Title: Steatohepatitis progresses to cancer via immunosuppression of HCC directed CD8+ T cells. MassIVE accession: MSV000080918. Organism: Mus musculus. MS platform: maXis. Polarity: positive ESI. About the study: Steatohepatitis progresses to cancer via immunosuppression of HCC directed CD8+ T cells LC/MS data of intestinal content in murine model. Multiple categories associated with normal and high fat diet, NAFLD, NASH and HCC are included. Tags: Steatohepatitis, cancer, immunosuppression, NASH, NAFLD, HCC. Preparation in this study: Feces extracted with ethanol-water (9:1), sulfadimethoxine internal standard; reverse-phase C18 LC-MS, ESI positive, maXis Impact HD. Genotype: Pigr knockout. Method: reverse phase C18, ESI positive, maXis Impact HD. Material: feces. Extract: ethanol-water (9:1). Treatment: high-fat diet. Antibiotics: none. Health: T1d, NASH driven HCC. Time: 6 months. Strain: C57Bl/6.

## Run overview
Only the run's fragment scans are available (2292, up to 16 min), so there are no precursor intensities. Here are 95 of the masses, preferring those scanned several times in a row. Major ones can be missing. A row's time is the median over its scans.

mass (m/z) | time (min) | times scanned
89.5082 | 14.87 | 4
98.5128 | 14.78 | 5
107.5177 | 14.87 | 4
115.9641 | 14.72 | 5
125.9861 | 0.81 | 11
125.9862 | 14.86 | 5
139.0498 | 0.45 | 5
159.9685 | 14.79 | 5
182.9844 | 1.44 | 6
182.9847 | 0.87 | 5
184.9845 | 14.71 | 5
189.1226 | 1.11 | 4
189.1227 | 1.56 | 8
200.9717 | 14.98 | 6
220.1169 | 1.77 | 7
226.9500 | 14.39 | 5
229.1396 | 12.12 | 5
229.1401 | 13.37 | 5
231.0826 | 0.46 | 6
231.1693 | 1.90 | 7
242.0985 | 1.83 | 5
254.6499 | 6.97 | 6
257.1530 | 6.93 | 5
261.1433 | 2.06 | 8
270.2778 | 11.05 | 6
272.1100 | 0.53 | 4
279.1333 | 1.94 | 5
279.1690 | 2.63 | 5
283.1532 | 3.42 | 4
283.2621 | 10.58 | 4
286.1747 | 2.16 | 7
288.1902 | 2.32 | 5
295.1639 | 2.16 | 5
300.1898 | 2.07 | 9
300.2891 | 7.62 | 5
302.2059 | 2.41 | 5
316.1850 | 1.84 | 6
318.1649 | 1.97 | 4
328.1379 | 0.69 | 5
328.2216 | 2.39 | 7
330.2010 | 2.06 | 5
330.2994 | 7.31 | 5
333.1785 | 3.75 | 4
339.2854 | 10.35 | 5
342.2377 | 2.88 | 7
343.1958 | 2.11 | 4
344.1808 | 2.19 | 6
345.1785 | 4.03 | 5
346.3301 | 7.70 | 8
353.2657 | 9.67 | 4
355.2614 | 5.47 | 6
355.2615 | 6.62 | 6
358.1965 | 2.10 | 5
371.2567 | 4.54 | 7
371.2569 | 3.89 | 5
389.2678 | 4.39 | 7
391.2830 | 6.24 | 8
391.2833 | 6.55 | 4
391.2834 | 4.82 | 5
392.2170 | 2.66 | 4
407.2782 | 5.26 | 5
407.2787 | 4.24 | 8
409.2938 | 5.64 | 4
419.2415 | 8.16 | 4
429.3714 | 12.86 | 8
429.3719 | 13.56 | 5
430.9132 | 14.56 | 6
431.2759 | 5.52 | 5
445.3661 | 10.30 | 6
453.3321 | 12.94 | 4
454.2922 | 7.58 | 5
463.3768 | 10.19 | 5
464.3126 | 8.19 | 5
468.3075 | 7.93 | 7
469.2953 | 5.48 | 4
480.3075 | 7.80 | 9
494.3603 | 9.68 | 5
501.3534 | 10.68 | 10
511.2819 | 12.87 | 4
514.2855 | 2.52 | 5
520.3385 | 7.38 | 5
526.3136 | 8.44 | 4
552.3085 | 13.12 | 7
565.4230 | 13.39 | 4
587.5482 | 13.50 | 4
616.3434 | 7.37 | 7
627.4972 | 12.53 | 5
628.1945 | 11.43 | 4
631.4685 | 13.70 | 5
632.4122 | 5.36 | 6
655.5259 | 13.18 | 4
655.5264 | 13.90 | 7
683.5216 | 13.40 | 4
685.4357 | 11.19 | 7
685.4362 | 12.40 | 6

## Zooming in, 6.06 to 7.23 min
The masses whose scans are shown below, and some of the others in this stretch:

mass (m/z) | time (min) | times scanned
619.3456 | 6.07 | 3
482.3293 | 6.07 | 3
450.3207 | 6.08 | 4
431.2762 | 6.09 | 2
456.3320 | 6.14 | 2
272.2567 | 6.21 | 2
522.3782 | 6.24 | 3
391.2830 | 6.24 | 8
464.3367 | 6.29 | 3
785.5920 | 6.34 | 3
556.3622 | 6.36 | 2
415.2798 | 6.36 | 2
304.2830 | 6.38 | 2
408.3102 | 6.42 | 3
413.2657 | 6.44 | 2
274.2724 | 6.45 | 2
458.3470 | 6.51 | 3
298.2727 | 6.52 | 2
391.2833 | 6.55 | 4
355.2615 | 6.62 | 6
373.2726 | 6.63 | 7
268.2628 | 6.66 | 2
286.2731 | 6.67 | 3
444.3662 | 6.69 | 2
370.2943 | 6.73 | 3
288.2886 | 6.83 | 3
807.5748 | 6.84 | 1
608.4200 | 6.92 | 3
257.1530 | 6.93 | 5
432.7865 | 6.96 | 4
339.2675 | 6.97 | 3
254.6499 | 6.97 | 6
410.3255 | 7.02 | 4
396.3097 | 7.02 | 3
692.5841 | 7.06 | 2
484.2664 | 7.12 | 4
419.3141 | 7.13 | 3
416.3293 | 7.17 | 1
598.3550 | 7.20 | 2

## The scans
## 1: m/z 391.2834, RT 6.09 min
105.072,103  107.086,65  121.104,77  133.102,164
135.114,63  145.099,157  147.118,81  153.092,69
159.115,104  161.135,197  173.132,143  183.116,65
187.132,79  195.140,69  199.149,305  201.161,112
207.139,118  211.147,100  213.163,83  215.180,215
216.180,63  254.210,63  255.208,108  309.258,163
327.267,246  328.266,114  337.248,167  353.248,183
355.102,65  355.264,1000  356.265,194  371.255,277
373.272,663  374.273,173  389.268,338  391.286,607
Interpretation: The ion is C24H39O4+. Estimated probability 1.00.
Peaks: 107.086 = C8H11+ | 133.102 = C10H13+ | 153.092 = C9H13O2+ | 159.115 = C12H15+ | 173.132 = C13H17+ | 183.116 = C14H15+ | 187.132 = C10H19O3+ | 199.149 = C15H19+ | 207.139 = C13H19O2+ | 211.147 = C16H19+ | 213.163 = C16H21+ | 215.180 = C16H23+ | 309.258 = C23H33+ | 327.267 = C23H35O+ loss of CH2O2 + H2O | 355.264 = C24H35O2+ loss of 2 H2O | 373.272 = C24H37O3+ loss of H2O | 391.286 = precursor

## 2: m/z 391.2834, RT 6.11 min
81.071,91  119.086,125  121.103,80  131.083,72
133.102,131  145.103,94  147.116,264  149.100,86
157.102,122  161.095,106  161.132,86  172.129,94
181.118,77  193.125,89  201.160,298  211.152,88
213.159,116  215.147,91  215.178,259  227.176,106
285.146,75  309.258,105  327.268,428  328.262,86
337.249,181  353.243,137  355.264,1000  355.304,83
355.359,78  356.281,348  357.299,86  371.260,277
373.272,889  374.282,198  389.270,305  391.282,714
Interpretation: The ion is C24H39O4+. Estimated probability 1.00. Likely class: Steroids and steroid derivatives.
Peaks: 81.071 = C6H9+ | 119.086 = C9H11+ | 121.103 = C9H13+ | 133.102 = C10H13+ | 145.103 = C11H13+ | 147.116 = C11H15+ | 157.102 = C12H13+ | 161.095 = C11H13O+ | 161.132 = C12H17+ | 215.178 = C16H23+ | 309.258 = C23H33+ | 327.268 = C23H35O+ loss of CH2O2 + H2O | 337.249 = C24H33O+ loss of 3 H2O | 355.264 = C24H35O2+ loss of 2 H2O | 373.272 = C24H37O3+ loss of H2O | 391.282 = precursor

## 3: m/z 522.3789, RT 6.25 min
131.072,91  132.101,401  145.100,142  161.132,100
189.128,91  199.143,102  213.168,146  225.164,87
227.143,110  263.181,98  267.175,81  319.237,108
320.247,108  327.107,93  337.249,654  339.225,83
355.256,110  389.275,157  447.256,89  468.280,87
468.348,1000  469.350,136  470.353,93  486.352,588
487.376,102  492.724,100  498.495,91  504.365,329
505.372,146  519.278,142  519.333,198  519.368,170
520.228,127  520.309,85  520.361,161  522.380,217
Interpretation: The ion is C30H52NO6+. Estimated probability 0.98. Likely class: Steroids and steroid derivatives.
Ranked candidates for C30H51NO6 [M+H]+: COC(=O)C(NC(=O)CCC(C)C1CCC2C3C(O)CC4CC(O)CCC4(C)C3CC(O)C12C)C(C)C 0.20 | CC(CCC(=O)NCCCCCC(=O)O)C1CCC2C3C(O)CC4CC(O)CCC4(C)C3CC(O)C12C 0.15 | CCOC(=O)CCCNC(=O)CCC(C)C1CCC2C3C(O)CC4CC(O)CCC4(C)C3CC(O)C12C 0.06 | other 0.59
Peaks: 132.101 = C6H14NO2+ | 145.100 = C11H13+ | 161.132 = C12H17+ | 189.128 = C13H17O+ | 225.164 = C17H21+ | 227.143 = C16H19O+ | 263.181 = C20H23+ | 267.175 = C19H23O+ | 468.348 = C30H46NO3+ loss of 3 H2O | 504.365 = C30H50NO5+ loss of H2O | 522.380 = precursor

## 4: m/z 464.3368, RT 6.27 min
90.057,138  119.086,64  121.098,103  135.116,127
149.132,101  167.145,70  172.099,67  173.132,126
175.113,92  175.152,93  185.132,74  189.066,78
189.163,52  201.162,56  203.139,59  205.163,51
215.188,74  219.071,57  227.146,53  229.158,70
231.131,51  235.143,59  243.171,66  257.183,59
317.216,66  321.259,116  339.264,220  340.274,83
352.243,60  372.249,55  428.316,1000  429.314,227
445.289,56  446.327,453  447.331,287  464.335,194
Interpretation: C27H46NO5+; most likely C27H45NO5 as [M+H]+. No structure assigned. Estimated probability 0.92.
Peaks: 119.086 = C9H11+ | 135.116 = C10H15+ | 149.132 = C11H17+ | 167.145 = C11H19O+ | 173.132 = C13H17+ | 175.113 = C12H15O+ | 185.132 = C14H17+ | 189.163 = C14H21+ | 229.158 = C16H21O+ | 321.259 = C24H33+ | 428.316 = C27H42NO3+ loss of 2 H2O | 446.327 = C27H44NO4+ loss of H2O | 464.335 = precursor

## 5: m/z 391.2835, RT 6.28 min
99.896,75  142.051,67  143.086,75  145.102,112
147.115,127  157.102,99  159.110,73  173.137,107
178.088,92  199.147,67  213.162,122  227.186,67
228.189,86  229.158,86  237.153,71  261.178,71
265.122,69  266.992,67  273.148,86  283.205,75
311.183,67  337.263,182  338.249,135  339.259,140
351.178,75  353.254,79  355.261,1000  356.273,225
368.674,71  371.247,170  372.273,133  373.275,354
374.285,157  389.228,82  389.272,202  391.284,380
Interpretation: The ion is C24H39O4+. Estimated probability 0.99. Likely class: Steroids and steroid derivatives. May be an in-source fragment.
Peaks: 143.086 = C11H11+ | 145.102 = C11H13+ | 147.115 = C11H15+ | 157.102 = C12H13+ | 199.147 = C15H19+ | 213.162 = C16H21+ | 229.158 = C16H21O+ | 355.261 = C24H35O2+ loss of 2 H2O | 373.275 = C24H37O3+ loss of H2O | 391.284 = precursor

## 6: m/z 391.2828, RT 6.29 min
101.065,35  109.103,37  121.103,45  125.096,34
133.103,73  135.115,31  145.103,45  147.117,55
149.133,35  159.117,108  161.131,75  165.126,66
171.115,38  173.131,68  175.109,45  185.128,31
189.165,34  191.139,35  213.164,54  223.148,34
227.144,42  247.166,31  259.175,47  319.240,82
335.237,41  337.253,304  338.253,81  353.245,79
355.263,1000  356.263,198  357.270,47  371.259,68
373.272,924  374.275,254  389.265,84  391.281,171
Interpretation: The ion is C24H39O4+. Estimated probability 1.00. Likely class: Steroids and steroid derivatives. May be an in-source fragment.
Peaks: 121.103 = C9H13+ | 133.103 = C10H13+ | 147.117 = C11H15+ | 159.117 = C12H15+ | 161.131 = C12H17+ | 173.131 = C13H17+ | 213.164 = C16H21+ | 319.240 = C24H31+ | 337.253 = C24H33O+ loss of 3 H2O | 355.263 = C24H35O2+ loss of 2 H2O | 373.272 = C24H37O3+ loss of H2O | 391.281 = precursor

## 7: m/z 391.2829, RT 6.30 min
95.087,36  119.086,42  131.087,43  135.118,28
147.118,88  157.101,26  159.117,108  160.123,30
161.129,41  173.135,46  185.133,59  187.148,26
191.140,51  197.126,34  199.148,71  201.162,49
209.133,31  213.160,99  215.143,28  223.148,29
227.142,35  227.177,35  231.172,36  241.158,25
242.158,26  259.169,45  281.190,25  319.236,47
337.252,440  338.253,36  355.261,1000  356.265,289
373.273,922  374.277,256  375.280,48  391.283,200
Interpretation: The ion is C24H39O4+. May be an in-source fragment. Estimated probability 1.00.
Peaks: 119.086 = C9H11+ | 131.087 = C10H11+ | 147.118 = C11H15+ | 159.117 = C12H15+ | 185.133 = C14H17+ | 199.148 = C15H19+ | 259.169 = C17H23O2+ | 337.252 = C24H33O+ loss of 3 H2O | 355.261 = C24H35O2+ loss of 2 H2O | 373.273 = C24H37O3+ loss of H2O | 391.283 = precursor

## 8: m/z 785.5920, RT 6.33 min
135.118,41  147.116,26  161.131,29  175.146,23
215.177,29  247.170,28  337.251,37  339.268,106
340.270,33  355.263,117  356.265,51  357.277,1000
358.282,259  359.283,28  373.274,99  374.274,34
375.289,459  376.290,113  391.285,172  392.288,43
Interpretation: The ion is C48H81O8+. Estimated probability 1.00. Likely class: Steroids and steroid derivatives.
Peaks: 135.118 = C10H15+ | 339.268 = C24H35O+ | 355.263 = C24H35O2+ | 357.277 = C24H37O2+ | 373.274 = C24H37O3+ | 375.289 = C24H39O3+ | 391.285 = C24H39O4+

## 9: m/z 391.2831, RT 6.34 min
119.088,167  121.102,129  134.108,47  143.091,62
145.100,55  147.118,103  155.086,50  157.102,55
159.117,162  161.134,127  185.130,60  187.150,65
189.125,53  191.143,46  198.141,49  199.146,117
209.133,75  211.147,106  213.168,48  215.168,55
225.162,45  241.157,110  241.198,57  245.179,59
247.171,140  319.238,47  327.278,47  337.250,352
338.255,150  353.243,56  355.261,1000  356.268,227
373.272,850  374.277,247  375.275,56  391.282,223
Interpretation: The ion is C24H39O4+. Estimated probability 1.00. Likely class: Steroids and steroid derivatives. May be an in-source fragment.
Peaks: 121.102 = C9H13+ | 145.100 = C11H13+ | 147.118 = C11H15+ | 155.086 = C12H11+ | 157.102 = C12H13+ | 159.117 = C12H15+ | 191.143 = C13H19O+ | 199.146 = C15H19+ | 209.133 = C16H17+ | 211.147 = C16H19+ | 247.171 = C16H23O2+ | 337.250 = C24H33O+ loss of 3 H2O | 355.261 = C24H35O2+ loss of 2 H2O | 373.272 = C24H37O3+ loss of H2O | 391.282 = precursor

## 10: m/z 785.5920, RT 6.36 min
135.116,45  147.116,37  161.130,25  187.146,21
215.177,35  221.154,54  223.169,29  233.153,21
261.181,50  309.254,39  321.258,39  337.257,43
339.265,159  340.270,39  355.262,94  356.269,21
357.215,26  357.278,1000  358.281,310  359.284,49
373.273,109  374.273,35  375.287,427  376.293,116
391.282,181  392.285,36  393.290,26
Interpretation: The ion is C48H81O8+. Estimated probability 1.00. Likely class: Steroids and steroid derivatives.
Peaks: 135.116 = C10H15+ | 221.154 = C14H21O2+ | 337.257 = C17H37O6+ | 339.265 = C24H35O+ | 355.262 = C24H35O2+ | 357.278 = C24H37O2+ | 373.273 = C24H37O3+ | 375.287 = C24H39O3+ | 391.282 = C24H39O4+

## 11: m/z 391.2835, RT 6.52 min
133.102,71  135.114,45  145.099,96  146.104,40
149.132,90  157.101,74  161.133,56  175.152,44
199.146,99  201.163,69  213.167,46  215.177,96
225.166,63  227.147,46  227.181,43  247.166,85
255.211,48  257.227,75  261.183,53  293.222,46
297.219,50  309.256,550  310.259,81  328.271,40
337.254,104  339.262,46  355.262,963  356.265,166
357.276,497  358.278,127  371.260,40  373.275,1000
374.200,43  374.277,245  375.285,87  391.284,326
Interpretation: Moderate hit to 12-Ketolithocholic acid, CC(CCC(=O)O)C1CCC2C3CCC4CC(O)CCC4(C)C3CC(=O)C12C; C24H38O4 as [M+H]+. The formula is firmer than the structure.
Peaks: 149.132 = C11H17+ | 161.133 = C12H17+ | 199.146 = C15H19+ | 201.163 = C15H21+ | 215.177 = C16H23+ | 227.181 = C17H23+ | 261.183 = C17H25O2+ | 309.256 = C23H33+ | 337.254 = C24H33O+ loss of 3 H2O | 355.262 = C24H35O2+ loss of 2 H2O | 373.275 = C24H37O3+ loss of H2O | 391.284 = precursor

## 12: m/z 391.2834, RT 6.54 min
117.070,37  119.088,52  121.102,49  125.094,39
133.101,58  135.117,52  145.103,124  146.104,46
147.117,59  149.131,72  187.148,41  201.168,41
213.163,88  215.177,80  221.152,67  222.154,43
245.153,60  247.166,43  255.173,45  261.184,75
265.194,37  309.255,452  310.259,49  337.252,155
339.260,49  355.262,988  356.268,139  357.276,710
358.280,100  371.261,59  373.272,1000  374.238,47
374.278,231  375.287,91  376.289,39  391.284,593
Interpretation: Tentative: 12-Ketolithocholic acid (C24H38O4, [M+H]+), CC(CCC(=O)O)C1CCC2C3CCC4CC(O)CCC4(C)C3CC(=O)C12C, or a close isomer.
Peaks: 213.163 = C16H21+ | 215.177 = C16H23+ | 245.153 = C16H21O2+ | 261.184 = C17H25O2+ | 309.255 = C23H33+ | 337.252 = C24H33O+ loss of 3 H2O | 355.262 = C24H35O2+ loss of 2 H2O | 373.272 = C24H37O3+ loss of H2O | 391.284 = precursor

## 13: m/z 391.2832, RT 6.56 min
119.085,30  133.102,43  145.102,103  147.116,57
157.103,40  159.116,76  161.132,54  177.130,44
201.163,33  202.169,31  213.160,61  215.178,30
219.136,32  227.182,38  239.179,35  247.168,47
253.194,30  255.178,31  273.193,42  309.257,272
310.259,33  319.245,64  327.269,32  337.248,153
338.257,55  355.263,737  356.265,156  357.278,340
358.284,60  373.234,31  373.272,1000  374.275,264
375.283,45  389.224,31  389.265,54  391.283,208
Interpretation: [M+H]+ of C24H38O4. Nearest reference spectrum 12-Ketolithocholic acid, CC(CCC(=O)O)C1CCC2C3CCC4CC(O)CCC4(C)C3CC(=O)C12C; the fit is partial, so an isomer is as likely. Ambiguous: 3a,7k-chenodeoxy-cholic-acid (CC(CCC(=O)O)C1CCC2C3C(=O)CC4CC(O)CCC4(C)C3CCC12C) fits too. Compound class: Steroids and steroid derivatives.
Peaks: 145.102 = C11H13+ | 161.132 = C12H17+ | 201.163 = C15H21+ | 215.178 = C16H23+ | 247.168 = C16H23O2+ | 309.257 = C23H33+ | 327.269 = C23H35O+ loss of CH2O2 + H2O | 355.263 = C24H35O2+ loss of 2 H2O | 373.272 = C24H37O3+ loss of H2O | 391.283 = precursor

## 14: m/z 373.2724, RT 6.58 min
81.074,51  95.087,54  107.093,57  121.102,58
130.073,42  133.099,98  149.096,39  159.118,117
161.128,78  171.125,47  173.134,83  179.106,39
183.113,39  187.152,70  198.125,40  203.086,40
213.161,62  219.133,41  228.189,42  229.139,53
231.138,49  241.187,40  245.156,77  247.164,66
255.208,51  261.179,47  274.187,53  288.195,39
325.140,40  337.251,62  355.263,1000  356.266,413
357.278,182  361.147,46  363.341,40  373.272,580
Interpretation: Elutes with scan 11, and the two masses fit one molecule, C24H38O4, as [M+H]+ there and [M+H-H2O]+ here. So this ion is probably C24H37O3+.
Peaks: 95.087 = C7H11+ | 121.102 = C9H13+ | 159.118 = C12H15+ | 231.138 = C15H19O2+ | 245.156 = C16H21O2+ | 255.208 = C19H27+ | 337.251 = C24H33O+ loss of 2 H2O | 355.263 = C24H35O2+ loss of H2O | 373.272 = precursor

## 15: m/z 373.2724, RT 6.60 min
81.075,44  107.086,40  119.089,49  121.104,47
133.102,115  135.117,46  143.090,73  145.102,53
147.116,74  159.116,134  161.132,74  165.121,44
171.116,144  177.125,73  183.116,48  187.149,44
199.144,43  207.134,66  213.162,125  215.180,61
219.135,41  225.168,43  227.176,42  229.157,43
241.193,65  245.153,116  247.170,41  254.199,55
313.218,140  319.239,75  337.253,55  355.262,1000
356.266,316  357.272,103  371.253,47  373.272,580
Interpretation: Appears at about the same time as scan 11, and the two masses fit one molecule, C24H38O4, as [M+H]+ there and [M+H-H2O]+ here. From this scan alone: cholic acid, CC(CCC(=O)O)C1CCC2C3C(O)CC4CC(O)CCC4(C)C3CC(O)C12C or a close isomer (C24H40O5, [M+H-2H2O]+). Estimated probability 0.92. Likely class: Steroids and steroid derivatives.
Ranked candidates for C24H40O5 [M+H-2H2O]+: cholic acid, CC(CCC(=O)O)C1CCC2C3C(O)CC4CC(O)CCC4(C)C3CC(O)C12C 0.17 | Cygnocholic acid, CC(CCC(=O)O)C1CC(O)C2C3C(O)CC4CC(O)CCC4(C)C3CCC12C 0.07 | CC(CCC(=O)O)C1CCC2C3C(O)CC4CC(O)CCC4(C)C3C(O)CC12C 0.06 | 6a,12a-Dihydroxylithocholic acid, CC(CCC(=O)O)C1CCC2C3CC(O)C4CC(O)CCC4(C)C3CC(O)C12C 0.05 | other 0.65
Peaks: 133.102 = C10H13+ | 135.117 = C10H15+ | 145.102 = C11H13+ | 147.116 = C11H15+ | 159.116 = C12H15+ | 161.132 = C12H17+ | 171.116 = C13H15+ | 183.116 = C14H15+ | 187.149 = C14H19+ | 213.162 = C16H21+ | 215.180 = C16H23+ | 229.157 = C16H21O+ | 241.193 = C18H25+ | 245.153 = C16H21O2+ | 247.170 = C16H23O2+ | 313.218 = C21H29O2+ loss of C3H8O | 337.253 = C24H33O+ loss of 2 H2O | 355.262 = C24H35O2+ loss of H2O | 373.272 = precursor

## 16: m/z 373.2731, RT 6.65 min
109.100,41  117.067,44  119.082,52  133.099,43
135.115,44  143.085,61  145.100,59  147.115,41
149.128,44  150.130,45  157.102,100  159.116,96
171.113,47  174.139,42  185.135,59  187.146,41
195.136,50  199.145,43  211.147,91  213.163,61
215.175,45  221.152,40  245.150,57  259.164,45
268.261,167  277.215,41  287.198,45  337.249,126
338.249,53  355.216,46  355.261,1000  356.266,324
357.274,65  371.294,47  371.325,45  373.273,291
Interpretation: Comes out with scan 11, and together they fit one molecule, C24H38O4, as [M+H]+ there and [M+H-H2O]+ here. So this ion is probably C24H37O3+.
Peaks: 109.100 = C8H13+ | 143.085 = C11H11+ | 145.100 = C11H13+ | 157.102 = C12H13+ | 159.116 = C12H15+ | 195.136 = C12H19O2+ | 211.147 = C16H19+ | 213.163 = C16H21+ | 221.152 = C14H21O2+ | 277.215 = C18H29O2+ loss of C6H8O | 287.198 = C19H27O2+ loss of C5H10O | 355.261 = C24H35O2+ loss of H2O | 373.273 = precursor

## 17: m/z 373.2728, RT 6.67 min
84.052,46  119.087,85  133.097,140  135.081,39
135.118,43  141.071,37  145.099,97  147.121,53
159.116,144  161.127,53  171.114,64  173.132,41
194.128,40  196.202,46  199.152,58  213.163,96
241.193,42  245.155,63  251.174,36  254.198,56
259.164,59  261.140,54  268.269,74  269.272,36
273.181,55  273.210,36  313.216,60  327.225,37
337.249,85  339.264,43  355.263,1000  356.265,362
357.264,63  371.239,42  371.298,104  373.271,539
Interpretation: Appears at about the same time as scan 11, and the two masses fit one molecule, C24H38O4, as [M+H]+ there and [M+H-H2O]+ here. So this ion is probably C24H37O3+.
Peaks: 135.118 = C10H15+ | 159.116 = C12H15+ | 173.132 = C13H17+ | 213.163 = C16H21+ | 245.155 = C16H21O2+ | 313.216 = C21H29O2+ loss of C3H8O | 337.249 = C24H33O+ loss of 2 H2O | 355.263 = C24H35O2+ loss of H2O | 373.271 = precursor

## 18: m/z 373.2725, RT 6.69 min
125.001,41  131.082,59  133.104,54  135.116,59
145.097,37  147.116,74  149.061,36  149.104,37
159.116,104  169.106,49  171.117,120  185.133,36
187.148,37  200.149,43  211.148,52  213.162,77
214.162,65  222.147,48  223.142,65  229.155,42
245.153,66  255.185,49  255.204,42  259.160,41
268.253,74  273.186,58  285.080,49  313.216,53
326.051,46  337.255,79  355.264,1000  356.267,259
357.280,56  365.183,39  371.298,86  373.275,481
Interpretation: Elutes with scan 11, and the two masses fit one molecule, C24H38O4, as [M+H]+ there and [M+H-H2O]+ here. So this ion is probably C24H37O3+.
Peaks: 135.116 = C10H15+ | 147.116 = C11H15+ | 159.116 = C12H15+ | 171.117 = C13H15+ | 211.148 = C16H19+ | 213.162 = C16H21+ | 245.153 = C16H21O2+ | 273.186 = C18H25O2+ | 313.216 = C21H29O2+ loss of C3H8O | 337.255 = C24H33O+ loss of 2 H2O | 355.264 = C24H35O2+ loss of H2O | 373.275 = precursor

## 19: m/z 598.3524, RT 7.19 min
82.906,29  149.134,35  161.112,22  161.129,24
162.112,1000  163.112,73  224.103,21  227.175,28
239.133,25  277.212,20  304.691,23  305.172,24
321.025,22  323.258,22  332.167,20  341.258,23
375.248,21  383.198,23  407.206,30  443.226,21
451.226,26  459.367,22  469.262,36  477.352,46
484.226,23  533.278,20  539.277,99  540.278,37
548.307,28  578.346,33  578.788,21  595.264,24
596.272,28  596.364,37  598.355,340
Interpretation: Tentative composition C30H52N3O7S+. This ion alone may not settle the call. Estimated probability 0.70.
Peaks: 162.112 = C7H16NO3+ | 163.112 = C11H15O+ | 539.277 = C27H43N2O7S+ loss of C3H9N | 598.355 = precursor

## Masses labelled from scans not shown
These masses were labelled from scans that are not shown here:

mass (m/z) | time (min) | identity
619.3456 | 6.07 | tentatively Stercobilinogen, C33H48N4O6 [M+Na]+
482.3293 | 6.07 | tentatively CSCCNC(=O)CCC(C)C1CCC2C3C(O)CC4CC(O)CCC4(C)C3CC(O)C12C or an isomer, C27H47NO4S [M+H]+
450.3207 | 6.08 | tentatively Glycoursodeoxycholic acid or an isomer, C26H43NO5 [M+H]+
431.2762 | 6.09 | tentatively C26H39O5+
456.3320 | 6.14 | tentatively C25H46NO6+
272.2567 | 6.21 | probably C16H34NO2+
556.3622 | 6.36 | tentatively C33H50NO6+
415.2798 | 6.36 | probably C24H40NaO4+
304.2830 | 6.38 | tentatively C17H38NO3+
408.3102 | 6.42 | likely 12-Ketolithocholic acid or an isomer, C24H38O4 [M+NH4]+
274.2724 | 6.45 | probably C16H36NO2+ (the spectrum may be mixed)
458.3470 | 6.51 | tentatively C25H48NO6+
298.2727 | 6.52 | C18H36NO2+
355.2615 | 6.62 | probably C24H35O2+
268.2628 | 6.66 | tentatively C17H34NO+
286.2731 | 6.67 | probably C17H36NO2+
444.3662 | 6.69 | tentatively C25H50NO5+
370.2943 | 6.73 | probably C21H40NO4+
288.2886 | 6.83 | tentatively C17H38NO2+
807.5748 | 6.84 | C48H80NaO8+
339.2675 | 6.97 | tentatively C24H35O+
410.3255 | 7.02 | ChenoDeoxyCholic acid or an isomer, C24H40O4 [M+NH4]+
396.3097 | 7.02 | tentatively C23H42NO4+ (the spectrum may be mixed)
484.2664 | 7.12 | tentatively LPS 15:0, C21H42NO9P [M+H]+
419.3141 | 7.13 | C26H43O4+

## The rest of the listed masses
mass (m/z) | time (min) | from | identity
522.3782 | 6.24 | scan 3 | C30H52NO6+
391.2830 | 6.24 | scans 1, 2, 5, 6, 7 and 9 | C24H39O4+
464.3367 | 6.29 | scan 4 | probably C27H45NO5 [M+H]+
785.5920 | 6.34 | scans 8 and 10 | C48H81O8+
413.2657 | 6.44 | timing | probably [M+Na]+ of the molecule that gives 408.3102 (likely 12-Ketolithocholic acid or an isomer)
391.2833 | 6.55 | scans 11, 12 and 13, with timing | tentatively 12-Ketolithocholic acid or an isomer, C24H38O4 [M+H]+, though it may just be [M+H-H2O]+ of the molecule that gives 373.2726 (cholic acid or an isomer)
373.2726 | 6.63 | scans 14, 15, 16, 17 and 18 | cholic acid or an isomer, C24H40O5 [M+H-2H2O]+
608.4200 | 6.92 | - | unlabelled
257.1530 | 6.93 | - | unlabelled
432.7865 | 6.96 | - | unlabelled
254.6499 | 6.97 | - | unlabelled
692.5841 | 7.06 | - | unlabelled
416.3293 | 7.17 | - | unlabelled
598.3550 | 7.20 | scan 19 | tentatively C30H52N3O7S+

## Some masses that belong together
- At 6.42 min, 2 masses probably come from one molecule, likely 12-Ketolithocholic acid or an isomer (C24H38O4): 408.3102 [M+NH4]+ and 413.2657 [M+Na]+.